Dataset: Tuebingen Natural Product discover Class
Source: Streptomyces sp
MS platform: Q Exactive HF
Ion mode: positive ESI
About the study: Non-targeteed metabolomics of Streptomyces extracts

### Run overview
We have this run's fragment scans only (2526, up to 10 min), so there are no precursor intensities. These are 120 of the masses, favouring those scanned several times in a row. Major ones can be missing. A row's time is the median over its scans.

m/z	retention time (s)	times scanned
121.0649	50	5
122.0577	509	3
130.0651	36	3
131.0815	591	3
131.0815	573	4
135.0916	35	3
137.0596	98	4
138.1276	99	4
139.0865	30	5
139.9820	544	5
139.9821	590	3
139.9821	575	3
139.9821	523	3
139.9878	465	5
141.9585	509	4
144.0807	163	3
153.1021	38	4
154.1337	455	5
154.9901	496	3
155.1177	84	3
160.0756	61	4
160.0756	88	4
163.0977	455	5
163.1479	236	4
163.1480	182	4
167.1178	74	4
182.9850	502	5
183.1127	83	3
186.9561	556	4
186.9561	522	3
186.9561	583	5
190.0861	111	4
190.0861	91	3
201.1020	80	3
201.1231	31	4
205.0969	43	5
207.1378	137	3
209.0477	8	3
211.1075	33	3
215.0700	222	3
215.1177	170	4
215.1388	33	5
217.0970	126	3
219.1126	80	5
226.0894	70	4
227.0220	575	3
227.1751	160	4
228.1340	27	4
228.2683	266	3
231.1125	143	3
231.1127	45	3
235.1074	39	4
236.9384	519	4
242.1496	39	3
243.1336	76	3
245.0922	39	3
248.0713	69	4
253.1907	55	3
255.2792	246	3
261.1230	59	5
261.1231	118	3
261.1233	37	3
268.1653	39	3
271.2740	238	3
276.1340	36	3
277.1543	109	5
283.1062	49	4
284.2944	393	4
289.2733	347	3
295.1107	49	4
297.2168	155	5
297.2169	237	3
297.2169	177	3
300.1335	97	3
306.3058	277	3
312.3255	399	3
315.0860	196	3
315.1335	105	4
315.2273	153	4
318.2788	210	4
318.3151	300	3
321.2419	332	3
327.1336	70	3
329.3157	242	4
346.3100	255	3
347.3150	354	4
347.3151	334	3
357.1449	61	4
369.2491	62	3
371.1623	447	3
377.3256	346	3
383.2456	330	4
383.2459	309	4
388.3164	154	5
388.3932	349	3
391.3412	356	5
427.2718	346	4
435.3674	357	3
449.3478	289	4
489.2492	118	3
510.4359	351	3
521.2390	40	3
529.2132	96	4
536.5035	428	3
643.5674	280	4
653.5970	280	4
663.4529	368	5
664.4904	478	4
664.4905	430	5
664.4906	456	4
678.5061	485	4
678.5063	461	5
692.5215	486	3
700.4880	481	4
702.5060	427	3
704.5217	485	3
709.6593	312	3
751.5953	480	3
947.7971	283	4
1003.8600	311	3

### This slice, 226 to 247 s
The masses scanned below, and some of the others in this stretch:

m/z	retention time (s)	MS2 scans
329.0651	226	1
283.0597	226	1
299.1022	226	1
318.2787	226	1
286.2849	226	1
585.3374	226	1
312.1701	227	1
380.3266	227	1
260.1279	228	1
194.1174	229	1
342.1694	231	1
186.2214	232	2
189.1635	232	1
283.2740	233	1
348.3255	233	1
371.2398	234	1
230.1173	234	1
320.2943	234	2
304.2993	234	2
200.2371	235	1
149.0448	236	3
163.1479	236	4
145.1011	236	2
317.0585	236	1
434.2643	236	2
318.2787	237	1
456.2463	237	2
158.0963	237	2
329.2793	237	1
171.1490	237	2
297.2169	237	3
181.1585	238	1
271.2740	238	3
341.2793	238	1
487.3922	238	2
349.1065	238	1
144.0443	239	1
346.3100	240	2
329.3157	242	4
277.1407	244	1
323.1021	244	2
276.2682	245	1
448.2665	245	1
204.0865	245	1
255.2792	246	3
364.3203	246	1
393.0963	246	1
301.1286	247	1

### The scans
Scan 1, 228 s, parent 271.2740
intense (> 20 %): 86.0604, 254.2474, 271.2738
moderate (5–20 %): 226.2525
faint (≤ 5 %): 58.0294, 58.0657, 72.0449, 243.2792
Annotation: Ion formula C16H35N2O+; adduct and structure open. Estimated probability 0.99.
Peak assignments: 271.2738 = C16H35N2O+ precursor; 254.2474 = C16H32NO+ loss of NH3; 243.2792 = C15H35N2+ loss of CO; 226.2525 = C15H32N+ loss of CH3NO; 86.0604 = C4H8NO+; 72.0449 = C3H6NO+; 58.0657 = C3H8N+; 58.0294 = C2H4NO+

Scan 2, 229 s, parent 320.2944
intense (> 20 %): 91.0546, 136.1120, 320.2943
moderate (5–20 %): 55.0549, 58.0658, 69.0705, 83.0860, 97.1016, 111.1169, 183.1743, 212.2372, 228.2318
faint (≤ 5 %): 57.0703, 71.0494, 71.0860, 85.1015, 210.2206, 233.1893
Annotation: Ion formula C21H38NO+; adduct and structure open. Estimated probability 1.00.
Peak assignments: 320.2943 = C21H38NO+ precursor; 228.2318 = C14H30NO+ loss of C7H8; 212.2372 = C14H30N+; 183.1743 = C12H23O+; 136.1120 = C9H14N+; 111.1169 = C8H15+; 97.1016 = C7H13+; 91.0546 = C7H7+; 83.0860 = C6H11+; 71.0860 = C5H11+; 71.0494 = C4H7O+; 69.0705 = C5H9+; 58.0658 = C3H8N+; 57.0703 = C4H9+; 55.0549 = C4H7+

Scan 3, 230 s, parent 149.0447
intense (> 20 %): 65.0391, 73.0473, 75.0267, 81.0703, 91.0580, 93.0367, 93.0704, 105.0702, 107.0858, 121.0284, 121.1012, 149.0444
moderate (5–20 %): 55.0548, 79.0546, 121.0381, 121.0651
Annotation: Small ions: 79.0546 C6H7+.

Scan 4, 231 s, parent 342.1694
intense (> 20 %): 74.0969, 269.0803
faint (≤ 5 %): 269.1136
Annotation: Ion formula C20H24NO4+; adduct and structure open. Estimated probability 0.99.
Peak assignments: 269.0803 = C16H13O4+ loss of C4H11N; 74.0969 = C4H12N+

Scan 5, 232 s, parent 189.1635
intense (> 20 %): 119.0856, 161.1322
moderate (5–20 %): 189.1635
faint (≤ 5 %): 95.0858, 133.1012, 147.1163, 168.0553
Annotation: Ion formula C14H21+; adduct and structure open. Estimated probability 1.00.
Peak assignments: 189.1635 = C14H21+ precursor; 161.1322 = C12H17+ loss of C2H4; 119.0856 = C9H11+ loss of C5H10

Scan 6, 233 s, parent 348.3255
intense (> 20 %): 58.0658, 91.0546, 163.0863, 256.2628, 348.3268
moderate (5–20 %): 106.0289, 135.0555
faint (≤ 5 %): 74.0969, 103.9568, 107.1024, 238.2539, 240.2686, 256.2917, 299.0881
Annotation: C23H42NO+; most likely C23H42NO as [M]+. No structure assigned. Estimated probability 0.91. Class: Benzene and substituted derivatives.
Chance of each structure for C23H42NO [M]+: C[N+](C)(CCCCCCCCCCCCCCO)Cc1ccccc1 (in silico) 18%; something else 82%
Peak assignments: 348.3268 = C23H42NO+ precursor; 256.2628 = C16H34NO+ loss of C7H8; 91.0546 = C7H7+; 58.0658 = C3H8N+

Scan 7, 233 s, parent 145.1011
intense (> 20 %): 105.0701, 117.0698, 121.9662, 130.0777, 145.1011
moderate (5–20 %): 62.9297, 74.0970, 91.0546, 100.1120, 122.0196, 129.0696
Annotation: Ion formula C11H13+; adduct and structure open.

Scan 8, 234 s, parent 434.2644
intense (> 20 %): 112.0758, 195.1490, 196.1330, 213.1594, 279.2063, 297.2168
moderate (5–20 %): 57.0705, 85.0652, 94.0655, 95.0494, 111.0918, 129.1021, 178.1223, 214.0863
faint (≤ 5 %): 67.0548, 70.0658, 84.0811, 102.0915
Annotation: C23H36N3O5+; most likely C23H35N3O5 as [M+H]+. No structure assigned. Estimated probability 0.82.
Peak assignments: 297.2168 = C16H29N2O3+; 279.2063 = C16H27N2O2+; 214.0863 = C13H12NO2+; 213.1594 = C11H21N2O2+; 196.1330 = C11H18NO2+; 195.1490 = C11H19N2O+; 178.1223 = C11H16NO+; 129.1021 = C6H13N2O+; 112.0758 = C6H10NO+; 111.0918 = C6H11N2+; 95.0494 = C6H7O+; 94.0655 = C6H8N+; 85.0652 = C5H9O+; 57.0705 = C4H9+

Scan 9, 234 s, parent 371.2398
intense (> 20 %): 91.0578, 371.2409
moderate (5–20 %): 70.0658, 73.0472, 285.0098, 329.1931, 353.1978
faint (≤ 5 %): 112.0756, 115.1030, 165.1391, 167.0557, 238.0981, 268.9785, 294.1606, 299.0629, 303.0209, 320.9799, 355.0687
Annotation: Reads as calcium adduct ion (CaC18H39N2OS+). Estimated probability 0.87.

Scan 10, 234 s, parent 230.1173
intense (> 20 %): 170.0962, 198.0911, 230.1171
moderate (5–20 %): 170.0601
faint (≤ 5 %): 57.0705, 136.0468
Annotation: C14H16NO2+; most likely C14H15NO2 as [M+H]+. No structure assigned. Estimated probability 0.87.
Peak assignments: 230.1171 = C14H16NO2+ precursor; 198.0911 = C13H12NO+ loss of CH4O; 170.0962 = C12H12N+ loss of C2H4O2; 170.0601 = C11H8NO+ loss of C3H8O

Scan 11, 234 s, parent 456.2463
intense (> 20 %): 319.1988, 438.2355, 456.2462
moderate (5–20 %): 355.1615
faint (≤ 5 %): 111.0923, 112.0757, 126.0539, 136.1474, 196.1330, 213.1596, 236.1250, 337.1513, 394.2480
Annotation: Elutes with scan 8, and together they fit one molecule, C23H35N3O5, as [M+H]+ there and [M+Na]+ here. So this ion is probably C23H35N3NaO5+.
Peak assignments: 456.2462 = C23H35N3NaO5+ precursor; 438.2355 = C23H33N3NaO4+ loss of H2O; 319.1988 = C16H28N2NaO3+; 213.1596 = C11H21N2O2+

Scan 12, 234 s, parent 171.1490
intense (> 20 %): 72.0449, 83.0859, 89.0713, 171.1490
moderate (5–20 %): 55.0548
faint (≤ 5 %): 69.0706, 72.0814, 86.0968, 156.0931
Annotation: C9H19N2O+; most likely C9H18N2O as [M+H]+. No structure assigned. Estimated probability 0.90.
Chance of each structure for C9H18N2O [M+H]+: 3-Cyclohexyl-1,1-dimethylurea, CN(C)C(=O)NC1CCCCC1 28%; something else 72%
Peak assignments: 171.1490 = C9H19N2O+ precursor; 89.0713 = C3H9N2O+ loss of C6H10; 83.0859 = C6H11+ loss of C3H8N2O; 72.0814 = C4H10N+ loss of C5H9NO; 72.0449 = C3H6NO+ loss of C6H13N; 55.0548 = C4H7+

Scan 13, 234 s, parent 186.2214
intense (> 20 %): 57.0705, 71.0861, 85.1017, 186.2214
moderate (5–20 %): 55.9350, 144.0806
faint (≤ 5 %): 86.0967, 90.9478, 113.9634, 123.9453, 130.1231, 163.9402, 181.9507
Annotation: Ion formula C12H28N+; adduct and structure open. Estimated probability 1.00.
Peak assignments: 186.2214 = C12H28N+ precursor; 85.1017 = C6H13+; 71.0861 = C5H11+; 57.0705 = C4H9+

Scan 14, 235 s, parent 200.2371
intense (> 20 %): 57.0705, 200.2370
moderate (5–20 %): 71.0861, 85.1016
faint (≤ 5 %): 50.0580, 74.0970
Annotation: Ion formula C13H30N+; adduct and structure open. Estimated probability 1.00. Class: Organonitrogen compounds.
Peak assignments: 200.2370 = C13H30N+ precursor; 85.1016 = C6H13+; 71.0861 = C5H11+; 57.0705 = C4H9+

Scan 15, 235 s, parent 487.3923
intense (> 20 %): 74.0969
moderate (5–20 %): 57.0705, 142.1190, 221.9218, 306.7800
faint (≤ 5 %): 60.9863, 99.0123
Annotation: Ranked ion formulas (unconfirmed): C27H55N2O3S+ 0.15. Small ions: 74.0969 C4H12N+.

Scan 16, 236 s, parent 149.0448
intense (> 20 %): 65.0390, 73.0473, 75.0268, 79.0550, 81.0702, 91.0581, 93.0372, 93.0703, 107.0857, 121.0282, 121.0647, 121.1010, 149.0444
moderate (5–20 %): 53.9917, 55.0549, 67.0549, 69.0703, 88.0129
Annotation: No annotation.

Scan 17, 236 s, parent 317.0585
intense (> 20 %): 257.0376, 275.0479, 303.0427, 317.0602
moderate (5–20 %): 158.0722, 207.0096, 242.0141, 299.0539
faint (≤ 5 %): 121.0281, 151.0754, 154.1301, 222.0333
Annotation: Ranked ion formulas (unconfirmed): C15H13N2O4S+ 0.72. The first would be C15H12N2O4S as [M+H]+. Under C15H13N2O4S+: peaks explained: 303.0427 C14H11N2O4S+, 275.0479 C13H11N2O3S+, 257.0376 C13H9N2O2S+, 121.0281 C7H5O2+. Precursor loses C2H2O to 275.0479, C2H4O2 to 257.0376.

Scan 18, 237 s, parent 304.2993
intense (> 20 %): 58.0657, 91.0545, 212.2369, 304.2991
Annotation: Benzododecinium, CCCCCCCCCCCC[N+](C)(C)Cc1ccccc1 or a close isomer (C21H38N, [M]+). Estimated probability 0.97. Class: Benzene and substituted derivatives.
Peak assignments: 304.2991 = C21H38N+ precursor; 212.2369 = C14H30N+ loss of C7H8; 91.0545 = C7H7+; 58.0657 = C3H8N+

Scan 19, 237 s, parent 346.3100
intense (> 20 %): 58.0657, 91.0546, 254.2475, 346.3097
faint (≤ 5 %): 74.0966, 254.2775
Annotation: [M]+ of C23H40NO; a weak lead is CC(=O)CCCCCCCCCCCC[N+](C)(C)Cc1ccccc1 or something close to it. Estimated probability 0.54. Class: Benzene and substituted derivatives.
Peak assignments: 346.3097 = C23H40NO+ precursor; 254.2475 = C16H32NO+ loss of C7H8; 91.0546 = C7H7+; 74.0966 = C4H12N+; 58.0657 = C3H8N+

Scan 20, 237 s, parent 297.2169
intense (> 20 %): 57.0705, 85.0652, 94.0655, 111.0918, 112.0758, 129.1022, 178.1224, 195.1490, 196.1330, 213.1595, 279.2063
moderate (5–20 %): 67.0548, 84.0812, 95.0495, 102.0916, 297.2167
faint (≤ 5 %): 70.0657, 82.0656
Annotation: Ion formula C16H29N2O3+; adduct and structure open. Estimated probability 0.99.
Peak assignments: 297.2167 = C16H29N2O3+ precursor; 279.2063 = C16H27N2O2+ loss of H2O; 213.1595 = C11H21N2O2+ loss of C5H8O; 196.1330 = C11H18NO2+; 195.1490 = C11H19N2O+; 178.1224 = C11H16NO+; 129.1022 = C6H13N2O+; 112.0758 = C6H10NO+; 111.0918 = C6H11N2+; 102.0916 = C5H12NO+; 95.0495 = C6H7O+; 94.0655 = C6H8N+; 85.0652 = C5H9O+; 84.0812 = C5H10N+; 82.0656 = C5H8N+; 70.0657 = C4H8N+; 67.0548 = C5H7+; 57.0705 = C4H9+

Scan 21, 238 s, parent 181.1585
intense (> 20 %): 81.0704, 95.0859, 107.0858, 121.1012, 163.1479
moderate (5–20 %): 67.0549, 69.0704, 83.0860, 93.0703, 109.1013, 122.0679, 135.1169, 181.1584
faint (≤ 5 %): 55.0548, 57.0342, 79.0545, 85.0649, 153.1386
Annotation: Ion formula C12H21O+; adduct and structure open. Estimated probability 1.00.
Peak assignments: 181.1584 = C12H21O+ precursor; 163.1479 = C12H19+ loss of H2O; 135.1169 = C10H15+ loss of C2H6O; 121.1012 = C9H13+ loss of C3H8O; 109.1013 = C8H13+ loss of C4H8O; 107.0858 = C8H11+ loss of C4H10O; 95.0859 = C7H11+ loss of C5H10O; 93.0703 = C7H9+ loss of C5H12O; 83.0860 = C6H11+ loss of C6H10O; 81.0704 = C6H9+; 79.0545 = C6H7+; 69.0704 = C5H9+; 67.0549 = C5H7+

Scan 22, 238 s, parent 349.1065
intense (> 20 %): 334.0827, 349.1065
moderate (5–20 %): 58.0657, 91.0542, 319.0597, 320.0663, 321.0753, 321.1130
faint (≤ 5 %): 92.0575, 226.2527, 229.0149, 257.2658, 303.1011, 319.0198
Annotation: Ion formula C21H17O5+; adduct and structure open.

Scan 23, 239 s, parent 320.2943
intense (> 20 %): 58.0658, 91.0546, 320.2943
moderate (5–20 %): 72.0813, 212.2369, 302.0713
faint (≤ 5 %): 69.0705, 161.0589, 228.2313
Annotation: C21H38NO+; most likely C21H38NO as [M]+. No structure assigned. Estimated probability 0.91.
Peak assignments: 320.2943 = C21H38NO+ precursor; 228.2313 = C14H30NO+ loss of C7H8; 212.2369 = C14H30N+; 91.0546 = C7H7+; 72.0813 = C4H10N+; 58.0658 = C3H8N+

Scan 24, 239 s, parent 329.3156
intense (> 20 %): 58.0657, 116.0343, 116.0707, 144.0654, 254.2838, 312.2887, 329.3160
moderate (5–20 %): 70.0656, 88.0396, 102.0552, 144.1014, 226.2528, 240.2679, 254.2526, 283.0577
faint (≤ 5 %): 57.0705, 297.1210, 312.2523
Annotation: C19H41N2O2+; most likely C19H40N2O2 as [M+H]+. No structure assigned. Estimated probability 0.83.
Chance of each structure for C19H40N2O2 [M+H]+: CCCCCCCCCCCCCCNC(CCCN)C(=O)O 23%; 6-amino-2-(tridecylamino)hexanoic acid, CCCCCCCCCCCCCNC(CCCCN)C(=O)O 3%; something else 74%
Peak assignments: 329.3160 = C19H41N2O2+ precursor; 254.2838 = C17H36N+ loss of C2H5NO2; 240.2679 = C16H34N+ loss of C3H7NO2; 226.2528 = C15H32N+; 144.1014 = C7H14NO2+; 116.0707 = C5H10NO2+; 102.0552 = C4H8NO2+; 88.0396 = C3H6NO2+; 70.0656 = C4H8N+; 58.0657 = C3H8N+; 57.0705 = C4H9+

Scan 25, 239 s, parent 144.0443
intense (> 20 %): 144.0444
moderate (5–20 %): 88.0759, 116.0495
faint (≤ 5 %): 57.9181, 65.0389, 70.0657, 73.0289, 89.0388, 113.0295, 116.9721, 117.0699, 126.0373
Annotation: Ion formula C9H6NO+; adduct and structure open.

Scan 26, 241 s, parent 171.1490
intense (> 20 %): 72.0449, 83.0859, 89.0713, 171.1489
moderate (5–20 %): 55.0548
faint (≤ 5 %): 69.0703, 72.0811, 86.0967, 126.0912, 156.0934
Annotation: C9H19N2O+; most likely C9H18N2O as [M+H]+. No structure assigned. Estimated probability 0.90.
Chance of each structure for C9H18N2O [M+H]+: 3-Cyclohexyl-1,1-dimethylurea, CN(C)C(=O)NC1CCCCC1 28%; something else 72%
Peak assignments: 171.1489 = C9H19N2O+ precursor; 89.0713 = C3H9N2O+ loss of C6H10; 83.0859 = C6H11+ loss of C3H8N2O; 72.0449 = C3H6NO+ loss of C6H13N; 55.0548 = C4H7+

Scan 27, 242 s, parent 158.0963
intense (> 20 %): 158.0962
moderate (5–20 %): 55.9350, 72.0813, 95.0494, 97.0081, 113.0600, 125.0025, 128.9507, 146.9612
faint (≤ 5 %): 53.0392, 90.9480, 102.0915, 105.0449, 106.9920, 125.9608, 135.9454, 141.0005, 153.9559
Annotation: Not annotated.

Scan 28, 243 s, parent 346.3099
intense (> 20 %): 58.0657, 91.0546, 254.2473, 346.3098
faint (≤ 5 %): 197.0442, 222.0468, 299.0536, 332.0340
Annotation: [M]+ of C23H40NO; a weak lead is CC(=O)CCCCCCCCCCCC[N+](C)(C)Cc1ccccc1 or something close to it. Estimated probability 0.54.
Peak assignments: 346.3098 = C23H40NO+ precursor; 254.2473 = C16H32NO+ loss of C7H8; 91.0546 = C7H7+; 58.0657 = C3H8N+

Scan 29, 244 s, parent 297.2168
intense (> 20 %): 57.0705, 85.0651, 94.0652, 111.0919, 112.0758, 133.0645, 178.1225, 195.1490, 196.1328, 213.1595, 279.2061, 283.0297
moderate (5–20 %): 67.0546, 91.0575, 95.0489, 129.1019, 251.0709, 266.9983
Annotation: Best ion formula, uncertain: C16H29N2O3+. Estimated probability 0.69.
Peak assignments: 279.2061 = C16H27N2O2+ loss of H2O; 213.1595 = C11H21N2O2+ loss of C5H8O; 196.1328 = C11H18NO2+; 195.1490 = C11H19N2O+; 178.1225 = C11H16NO+; 133.0645 = C9H9O+; 129.1019 = C6H13N2O+; 112.0758 = C6H10NO+; 111.0919 = C6H11N2+; 95.0489 = C6H7O+; 94.0652 = C6H8N+; 85.0651 = C5H9O+; 67.0546 = C5H7+; 57.0705 = C4H9+

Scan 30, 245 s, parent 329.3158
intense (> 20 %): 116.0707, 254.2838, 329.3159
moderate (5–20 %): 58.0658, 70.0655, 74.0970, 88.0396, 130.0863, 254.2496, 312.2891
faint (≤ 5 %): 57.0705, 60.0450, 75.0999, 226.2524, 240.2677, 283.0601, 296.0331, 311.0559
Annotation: [M+H]+ of C19H40N2O2; a weak lead is 2-[3-(tetradecylamino)propylamino]acetic acid, CCCCCCCCCCCCCCNCCCNCC(=O)O or something close to it. Estimated probability 0.60.
Peak assignments: 329.3159 = C19H41N2O2+ precursor; 312.2891 = C19H38NO2+ loss of NH3; 254.2838 = C17H36N+ loss of C2H5NO2; 226.2524 = C15H32N+; 130.0863 = C6H12NO2+; 116.0707 = C5H10NO2+; 88.0396 = C3H6NO2+; 74.0970 = C4H12N+; 70.0655 = C4H8N+; 58.0658 = C3H8N+

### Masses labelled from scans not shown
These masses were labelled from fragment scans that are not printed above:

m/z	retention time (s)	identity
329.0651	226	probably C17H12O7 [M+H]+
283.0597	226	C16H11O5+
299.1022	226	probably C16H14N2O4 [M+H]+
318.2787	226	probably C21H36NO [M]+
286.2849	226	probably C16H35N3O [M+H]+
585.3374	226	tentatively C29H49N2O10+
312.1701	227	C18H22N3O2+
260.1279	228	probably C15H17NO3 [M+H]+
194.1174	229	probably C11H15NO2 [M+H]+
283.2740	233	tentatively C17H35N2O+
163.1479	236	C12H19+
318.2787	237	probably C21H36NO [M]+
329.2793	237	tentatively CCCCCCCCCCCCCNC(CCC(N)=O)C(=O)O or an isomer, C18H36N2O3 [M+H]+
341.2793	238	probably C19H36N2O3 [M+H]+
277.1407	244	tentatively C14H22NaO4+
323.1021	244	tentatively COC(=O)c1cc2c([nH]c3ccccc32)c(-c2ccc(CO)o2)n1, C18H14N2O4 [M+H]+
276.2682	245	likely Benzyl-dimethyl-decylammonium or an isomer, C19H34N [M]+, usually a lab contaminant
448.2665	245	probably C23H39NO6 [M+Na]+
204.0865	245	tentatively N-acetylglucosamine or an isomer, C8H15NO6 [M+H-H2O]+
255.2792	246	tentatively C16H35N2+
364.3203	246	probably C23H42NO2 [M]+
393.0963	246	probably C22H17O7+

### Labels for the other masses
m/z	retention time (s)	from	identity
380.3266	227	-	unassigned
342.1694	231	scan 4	C20H24NO4+
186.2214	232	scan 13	C12H28N+
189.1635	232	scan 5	C14H21+
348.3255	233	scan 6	probably C23H42NO [M]+
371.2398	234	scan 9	probably a calcium adduct ion
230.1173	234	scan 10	probably C14H15NO2 [M+H]+
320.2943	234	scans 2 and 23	probably C21H38NO [M]+
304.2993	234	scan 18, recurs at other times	Benzododecinium or an isomer, C21H38N [M]+, usually a lab contaminant (perhaps background, or a peak's tail)
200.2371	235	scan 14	C13H30N+
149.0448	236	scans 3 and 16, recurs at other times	unassigned (perhaps background, or a peak's tail)
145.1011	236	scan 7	probably C11H13+
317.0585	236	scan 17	unassigned
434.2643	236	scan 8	probably C23H35N3O5 [M+H]+
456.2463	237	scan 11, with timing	probably [M+Na]+ of the molecule that gives 434.2643 (C23H35N3O5)
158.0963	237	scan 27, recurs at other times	unassigned (perhaps background, or a peak's tail)
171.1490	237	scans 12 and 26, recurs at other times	probably C9H18N2O [M+H]+ (perhaps background, or a peak's tail)
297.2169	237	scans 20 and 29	C16H29N2O3+
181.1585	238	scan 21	C12H21O+
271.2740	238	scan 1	C16H35N2O+
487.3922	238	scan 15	unassigned
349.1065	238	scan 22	probably C21H17O5+
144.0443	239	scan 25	probably C9H6NO+
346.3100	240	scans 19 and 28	tentatively CC(=O)CCCCCCCCCCCC[N+](C)(C)Cc1ccccc1 or an isomer, C23H40NO [M]+, usually a lab contaminant
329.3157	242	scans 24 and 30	tentatively 2-[3-(tetradecylamino)propylamino]acetic acid or an isomer, C19H40N2O2 [M+H]+
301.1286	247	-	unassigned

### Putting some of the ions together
- At 236 s, 2 masses probably come from one molecule, C23H35N3O5: 434.2643 [M+H]+ and 456.2463 [M+Na]+.